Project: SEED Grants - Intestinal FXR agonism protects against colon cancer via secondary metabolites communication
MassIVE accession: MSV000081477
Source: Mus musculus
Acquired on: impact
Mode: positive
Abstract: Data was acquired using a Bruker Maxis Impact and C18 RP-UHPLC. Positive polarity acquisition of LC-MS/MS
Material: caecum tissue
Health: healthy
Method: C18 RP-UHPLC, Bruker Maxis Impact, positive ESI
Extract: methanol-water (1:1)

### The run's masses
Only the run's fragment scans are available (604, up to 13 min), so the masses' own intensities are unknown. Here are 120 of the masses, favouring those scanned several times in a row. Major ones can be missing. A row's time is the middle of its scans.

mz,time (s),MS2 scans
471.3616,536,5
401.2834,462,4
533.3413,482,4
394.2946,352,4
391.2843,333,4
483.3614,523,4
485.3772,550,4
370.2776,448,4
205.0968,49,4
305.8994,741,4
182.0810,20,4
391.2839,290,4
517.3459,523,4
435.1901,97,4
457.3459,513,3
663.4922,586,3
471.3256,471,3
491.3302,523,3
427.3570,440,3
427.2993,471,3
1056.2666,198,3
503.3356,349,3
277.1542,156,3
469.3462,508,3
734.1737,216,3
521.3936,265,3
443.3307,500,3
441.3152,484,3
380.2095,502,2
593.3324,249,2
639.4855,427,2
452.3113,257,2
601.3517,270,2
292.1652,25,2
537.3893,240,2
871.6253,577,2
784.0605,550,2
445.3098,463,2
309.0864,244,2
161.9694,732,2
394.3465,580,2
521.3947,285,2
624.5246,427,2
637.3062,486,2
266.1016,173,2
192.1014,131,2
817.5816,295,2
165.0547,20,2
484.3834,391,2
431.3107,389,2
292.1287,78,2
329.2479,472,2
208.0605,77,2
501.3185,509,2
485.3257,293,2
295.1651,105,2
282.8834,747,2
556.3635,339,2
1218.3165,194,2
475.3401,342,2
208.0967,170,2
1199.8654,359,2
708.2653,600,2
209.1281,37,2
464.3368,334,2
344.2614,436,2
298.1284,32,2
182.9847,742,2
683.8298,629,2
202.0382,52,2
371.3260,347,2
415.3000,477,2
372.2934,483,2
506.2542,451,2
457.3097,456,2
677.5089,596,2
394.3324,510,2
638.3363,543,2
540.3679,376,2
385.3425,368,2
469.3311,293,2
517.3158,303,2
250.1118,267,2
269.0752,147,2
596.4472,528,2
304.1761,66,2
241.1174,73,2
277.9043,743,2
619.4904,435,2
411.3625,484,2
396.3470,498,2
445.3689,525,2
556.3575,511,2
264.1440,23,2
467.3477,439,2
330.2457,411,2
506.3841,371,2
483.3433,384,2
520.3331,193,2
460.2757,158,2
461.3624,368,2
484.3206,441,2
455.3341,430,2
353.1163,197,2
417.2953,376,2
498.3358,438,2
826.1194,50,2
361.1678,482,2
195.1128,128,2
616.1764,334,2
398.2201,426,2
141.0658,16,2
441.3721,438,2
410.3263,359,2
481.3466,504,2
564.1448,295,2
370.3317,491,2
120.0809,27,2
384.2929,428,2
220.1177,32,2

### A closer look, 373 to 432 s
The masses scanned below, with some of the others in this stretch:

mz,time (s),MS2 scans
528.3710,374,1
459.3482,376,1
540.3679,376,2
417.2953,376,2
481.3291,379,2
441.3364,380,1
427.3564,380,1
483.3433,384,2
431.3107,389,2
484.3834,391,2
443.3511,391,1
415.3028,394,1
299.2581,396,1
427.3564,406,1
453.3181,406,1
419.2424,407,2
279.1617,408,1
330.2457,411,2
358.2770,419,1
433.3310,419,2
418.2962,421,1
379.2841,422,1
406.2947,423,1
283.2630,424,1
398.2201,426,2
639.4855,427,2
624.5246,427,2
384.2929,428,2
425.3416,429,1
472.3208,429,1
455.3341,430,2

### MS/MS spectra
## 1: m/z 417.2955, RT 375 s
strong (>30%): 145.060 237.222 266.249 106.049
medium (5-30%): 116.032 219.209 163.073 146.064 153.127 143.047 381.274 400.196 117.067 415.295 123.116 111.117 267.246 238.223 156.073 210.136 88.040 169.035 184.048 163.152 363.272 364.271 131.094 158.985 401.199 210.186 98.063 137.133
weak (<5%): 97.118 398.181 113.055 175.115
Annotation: Ion C21H41N2O6+, likely [M+H]+ of C21H40N2O6; structure open. A better scan would help confirm this. Estimated probability 0.81.
Peaks:
- m/z 381.274 C21H37N2O4+
- m/z 237.222 C16H29O+
- m/z 153.127 C10H17O+
- m/z 145.060 C5H9N2O3+
- m/z 123.116 C9H15+
- m/z 111.117 C8H15+
- m/z 88.040 C3H6NO2+
Chance of each structure for C21H40N2O6 [M+H]+:
- 0.12 CCCCCCCCCCCCCC(O)CC(=O)NCC(=O)NC(CO)C(=O)O (in silico)
- 0.05 CC(C)CCCCCCCCCCC(O)CC(=O)NCC(=O)NC(CO)C(=O)O (in silico)
- 0.83 not listed

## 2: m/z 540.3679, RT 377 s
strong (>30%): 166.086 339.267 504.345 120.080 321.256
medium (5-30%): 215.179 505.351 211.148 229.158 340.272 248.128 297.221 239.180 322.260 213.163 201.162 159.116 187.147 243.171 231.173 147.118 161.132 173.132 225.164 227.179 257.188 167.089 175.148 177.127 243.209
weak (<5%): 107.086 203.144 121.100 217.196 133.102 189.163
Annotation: Phe-DCA, C33H49NO5, [M+H]+, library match (level 2). SMILES CC(CCC(=O)NC(Cc1ccccc1)C(=O)O)C1CCC2C3CCC4CC(O)CCC4(C)C3CC(O)C12C Could also be Phenylalanine conjugated chenodeoxycholic acid (CC(CCC(=O)NC(Cc1ccccc1)C(=O)O)C1CCC2C3C(O)CC4CC(O)CCC4(C)C3CCC12C).
Peaks:
- m/z 504.345 C33H46NO3+
- m/z 339.267 C24H35O+
- m/z 321.256 C24H33+
- m/z 297.221 C21H29O+
- m/z 248.128 C14H18NO3+
- m/z 239.180 C18H23+
- m/z 231.173 C16H23O+
- m/z 229.158 C16H21O+
- m/z 227.179 C17H23+
- m/z 225.164 C17H21+
- m/z 215.179 C16H23+
- m/z 213.163 C16H21+
- m/z 211.148 C16H19+
- m/z 203.144 C14H19O+
- m/z 187.147 C14H19+
- m/z 177.127 C12H17O+
- m/z 175.148 C13H19+
- m/z 173.132 C13H17+
- m/z 166.086 C9H12NO2+
- m/z 161.132 C12H17+
- m/z 159.116 C12H15+
- m/z 147.118 C11H15+
- m/z 120.080 C8H10N+
- m/z 107.086 C8H11+

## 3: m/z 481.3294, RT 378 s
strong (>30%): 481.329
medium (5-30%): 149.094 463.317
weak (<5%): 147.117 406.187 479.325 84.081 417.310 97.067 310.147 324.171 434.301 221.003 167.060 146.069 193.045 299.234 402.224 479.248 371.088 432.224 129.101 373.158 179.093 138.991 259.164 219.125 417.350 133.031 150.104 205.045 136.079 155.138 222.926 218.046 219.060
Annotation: Low-mass fragments fit 147.117 C11H15+, 84.081 C5H10N+. Commonly read as 84.081 (lysine or pipecolate immonium), though other structures fit. Formula: undetermined. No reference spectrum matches.

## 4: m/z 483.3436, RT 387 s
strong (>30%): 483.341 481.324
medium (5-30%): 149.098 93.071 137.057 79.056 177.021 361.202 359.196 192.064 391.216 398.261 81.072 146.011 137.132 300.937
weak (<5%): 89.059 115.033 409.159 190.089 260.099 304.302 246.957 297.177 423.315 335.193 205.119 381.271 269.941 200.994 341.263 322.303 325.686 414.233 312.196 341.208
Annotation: Low-mass fragments fit 137.132 C10H17+, 89.059 C4H9O2+. Formula: undetermined. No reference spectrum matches.

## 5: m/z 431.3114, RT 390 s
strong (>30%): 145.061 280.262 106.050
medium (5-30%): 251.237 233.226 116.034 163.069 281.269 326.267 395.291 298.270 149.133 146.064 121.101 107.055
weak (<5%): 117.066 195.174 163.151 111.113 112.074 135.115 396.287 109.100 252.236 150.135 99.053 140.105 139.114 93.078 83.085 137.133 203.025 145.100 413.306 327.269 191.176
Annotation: [M+H]+ of C22H42N2O6; a weak lead is N-3-hydroxy-13-methyl-hexadecanoyl glycyl-serine, CC(C)CCCCCCCCCCCC(O)CC(=O)NCC(=O)NC(CO)C(=O)O or something close to it. Estimated probability 0.64. Class: Carboxylic acids and derivatives.
Peaks:
- m/z 395.291 C22H39N2O4+
- m/z 280.262 C18H34NO+
- m/z 251.237 C17H31O+
- m/z 233.226 C17H29+
- m/z 195.174 C13H23O+
- m/z 149.133 C11H17+
- m/z 145.061 C5H9N2O3+
- m/z 121.101 C9H13+
- m/z 117.066 C4H9N2O2+
- m/z 116.034 C4H6NO3+
- m/z 106.050 C3H8NO3+

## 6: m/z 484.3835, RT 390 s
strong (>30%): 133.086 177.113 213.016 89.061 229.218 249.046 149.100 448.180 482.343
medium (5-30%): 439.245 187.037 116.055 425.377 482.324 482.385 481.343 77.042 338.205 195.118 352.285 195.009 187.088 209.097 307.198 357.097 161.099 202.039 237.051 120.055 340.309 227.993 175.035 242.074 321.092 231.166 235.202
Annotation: Ion formula probably C24H54NO8+.

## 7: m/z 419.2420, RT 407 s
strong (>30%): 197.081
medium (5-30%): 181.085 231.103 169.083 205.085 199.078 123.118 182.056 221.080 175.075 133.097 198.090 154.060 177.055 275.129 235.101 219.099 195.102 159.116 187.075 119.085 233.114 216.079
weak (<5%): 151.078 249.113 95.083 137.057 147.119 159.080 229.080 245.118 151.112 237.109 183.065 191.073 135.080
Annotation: The ion is C24H35O6+. A better scan would help confirm this. Estimated probability 0.96.
Peaks:
- m/z 245.118 C15H17O3+
- m/z 221.080 C12H13O4+
- m/z 205.085 C12H13O3+
- m/z 197.081 C10H13O4+
- m/z 195.102 C11H15O3+
- m/z 187.075 C12H11O2+
- m/z 177.055 C10H9O3+
- m/z 175.075 C11H11O2+
- m/z 159.116 C12H15+
- m/z 159.080 C11H11O+
- m/z 151.112 C10H15O+
- m/z 123.118 C9H15+
- m/z 119.085 C9H11+

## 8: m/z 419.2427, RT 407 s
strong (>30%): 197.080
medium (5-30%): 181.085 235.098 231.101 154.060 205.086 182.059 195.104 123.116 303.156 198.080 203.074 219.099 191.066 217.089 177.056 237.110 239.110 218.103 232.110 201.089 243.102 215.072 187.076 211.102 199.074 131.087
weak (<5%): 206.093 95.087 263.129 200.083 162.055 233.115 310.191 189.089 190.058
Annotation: The ion is C24H35O6+. A better scan would help confirm this.

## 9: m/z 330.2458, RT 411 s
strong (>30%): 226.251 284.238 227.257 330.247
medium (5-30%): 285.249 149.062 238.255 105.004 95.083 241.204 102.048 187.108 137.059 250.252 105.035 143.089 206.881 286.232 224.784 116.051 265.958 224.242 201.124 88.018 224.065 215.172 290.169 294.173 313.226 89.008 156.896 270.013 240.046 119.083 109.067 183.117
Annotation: Ion formula probably C18H36NO2S+. A better scan would help confirm this.

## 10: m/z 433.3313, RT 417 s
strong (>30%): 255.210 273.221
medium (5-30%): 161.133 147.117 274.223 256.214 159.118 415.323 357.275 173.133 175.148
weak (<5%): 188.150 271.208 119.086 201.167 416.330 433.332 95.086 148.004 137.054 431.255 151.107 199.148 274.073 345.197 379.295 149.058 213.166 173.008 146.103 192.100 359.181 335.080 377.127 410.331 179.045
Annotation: Ion C27H45O4+, likely [M+H]+ of C27H44O4; structure open. Estimated probability 0.95.
Peaks:
- m/z 433.332 C27H45O4+ precursor
- m/z 273.221 C19H29O+
- m/z 255.210 C19H27+
- m/z 175.148 C13H19+
- m/z 173.133 C13H17+
- m/z 161.133 C12H17+
- m/z 147.117 C11H15+
- m/z 119.086 C9H11+

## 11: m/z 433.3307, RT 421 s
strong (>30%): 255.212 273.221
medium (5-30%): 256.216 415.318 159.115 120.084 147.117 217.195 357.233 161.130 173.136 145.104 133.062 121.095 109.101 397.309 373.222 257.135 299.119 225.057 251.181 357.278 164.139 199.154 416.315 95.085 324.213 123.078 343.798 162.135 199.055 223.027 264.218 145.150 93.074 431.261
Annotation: The ion is C27H45O4+.

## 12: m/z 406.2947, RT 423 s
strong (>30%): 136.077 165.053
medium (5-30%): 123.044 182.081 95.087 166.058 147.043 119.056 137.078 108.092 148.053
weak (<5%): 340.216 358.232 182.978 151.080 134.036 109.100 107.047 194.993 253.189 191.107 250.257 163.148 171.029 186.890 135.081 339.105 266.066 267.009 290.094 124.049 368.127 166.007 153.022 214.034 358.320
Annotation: The ion is C24H40NO4+. A better scan would help confirm this.

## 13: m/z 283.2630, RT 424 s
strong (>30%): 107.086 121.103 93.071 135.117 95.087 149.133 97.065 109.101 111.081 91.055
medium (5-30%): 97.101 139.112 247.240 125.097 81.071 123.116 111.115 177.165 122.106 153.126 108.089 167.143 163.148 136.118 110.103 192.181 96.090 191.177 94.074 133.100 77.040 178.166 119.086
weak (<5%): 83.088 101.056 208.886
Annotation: The ion is C18H35O2+. Another ion of the same compound would help confirm this.

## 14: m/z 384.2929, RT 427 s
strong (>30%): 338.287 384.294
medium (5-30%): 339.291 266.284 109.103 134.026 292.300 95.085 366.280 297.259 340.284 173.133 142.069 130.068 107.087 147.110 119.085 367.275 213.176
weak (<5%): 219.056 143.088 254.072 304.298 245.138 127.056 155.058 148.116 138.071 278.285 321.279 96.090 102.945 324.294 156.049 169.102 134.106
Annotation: Ion formula probably C22H42NO2S+. Estimated probability 0.79.
Peaks:
- m/z 384.294 C22H42NO2S+ precursor
- m/z 338.287 C21H40NS+
- m/z 321.279 C21H37O2+
- m/z 297.259 C22H33+
- m/z 292.300 C20H38N+
- m/z 278.285 C19H36N+
- m/z 266.284 C18H36N+
- m/z 173.133 C13H17+
- m/z 156.049 C7H10NOS+
- m/z 148.116 C7H18NS+
- m/z 143.088 C8H15S+
- m/z 134.026 C4H8NO2S+
- m/z 130.068 C6H12NS+
- m/z 119.085 C9H11+
- m/z 95.085 C7H11+

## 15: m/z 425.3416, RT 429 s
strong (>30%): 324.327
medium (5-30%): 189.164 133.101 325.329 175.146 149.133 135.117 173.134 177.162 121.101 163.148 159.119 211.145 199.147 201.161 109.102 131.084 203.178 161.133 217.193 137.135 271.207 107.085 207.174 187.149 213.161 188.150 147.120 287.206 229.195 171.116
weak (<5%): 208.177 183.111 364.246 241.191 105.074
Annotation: Ion formula probably C29H45O2+. A better scan would help confirm this. Much of the strong signal is not assigned to this ion.

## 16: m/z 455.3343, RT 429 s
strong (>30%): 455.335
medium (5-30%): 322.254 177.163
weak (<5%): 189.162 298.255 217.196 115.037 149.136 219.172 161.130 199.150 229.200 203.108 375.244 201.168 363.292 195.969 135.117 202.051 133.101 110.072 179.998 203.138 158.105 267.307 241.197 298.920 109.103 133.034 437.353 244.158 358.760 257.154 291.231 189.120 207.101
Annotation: The ion is C24H48NaO6+. A better scan would help confirm this.

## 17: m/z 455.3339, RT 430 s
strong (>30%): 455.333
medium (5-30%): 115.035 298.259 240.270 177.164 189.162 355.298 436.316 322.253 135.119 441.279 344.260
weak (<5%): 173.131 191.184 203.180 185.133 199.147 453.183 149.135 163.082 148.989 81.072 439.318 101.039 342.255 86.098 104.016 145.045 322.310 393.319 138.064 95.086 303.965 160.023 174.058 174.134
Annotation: Low-mass fragments fit 101.039 C8H5+. Formula: undetermined. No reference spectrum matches.

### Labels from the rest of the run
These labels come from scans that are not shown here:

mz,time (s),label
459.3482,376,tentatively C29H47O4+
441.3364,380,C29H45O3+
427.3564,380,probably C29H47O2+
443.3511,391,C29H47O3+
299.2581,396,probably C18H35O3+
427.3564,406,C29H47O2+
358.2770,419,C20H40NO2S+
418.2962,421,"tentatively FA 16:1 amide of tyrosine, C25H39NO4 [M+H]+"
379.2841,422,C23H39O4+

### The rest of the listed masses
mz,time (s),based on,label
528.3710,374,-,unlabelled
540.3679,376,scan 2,"putatively Phe-DCA or an isomer, C33H49NO5 [M+H]+"
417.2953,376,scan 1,probably C21H40N2O6 [M+H]+
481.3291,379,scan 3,unlabelled
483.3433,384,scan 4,unlabelled
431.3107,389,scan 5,"tentatively N-3-hydroxy-13-methyl-hexadecanoyl glycyl-serine or an isomer, C22H42N2O6 [M+H]+"
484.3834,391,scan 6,tentatively C24H54NO8+
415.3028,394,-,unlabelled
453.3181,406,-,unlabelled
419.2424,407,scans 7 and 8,probably C24H35O6+
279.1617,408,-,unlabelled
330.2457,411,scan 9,tentatively C18H36NO2S+
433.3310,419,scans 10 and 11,probably C27H44O4 [M+H]+
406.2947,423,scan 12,probably C24H40NO4+
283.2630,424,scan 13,probably C18H35O2+
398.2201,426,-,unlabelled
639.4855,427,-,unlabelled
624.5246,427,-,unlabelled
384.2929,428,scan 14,tentatively C22H42NO2S+
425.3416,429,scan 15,tentatively C29H45O2+ (the spectrum may be mixed)
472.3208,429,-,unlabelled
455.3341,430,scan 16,probably C24H48NaO6+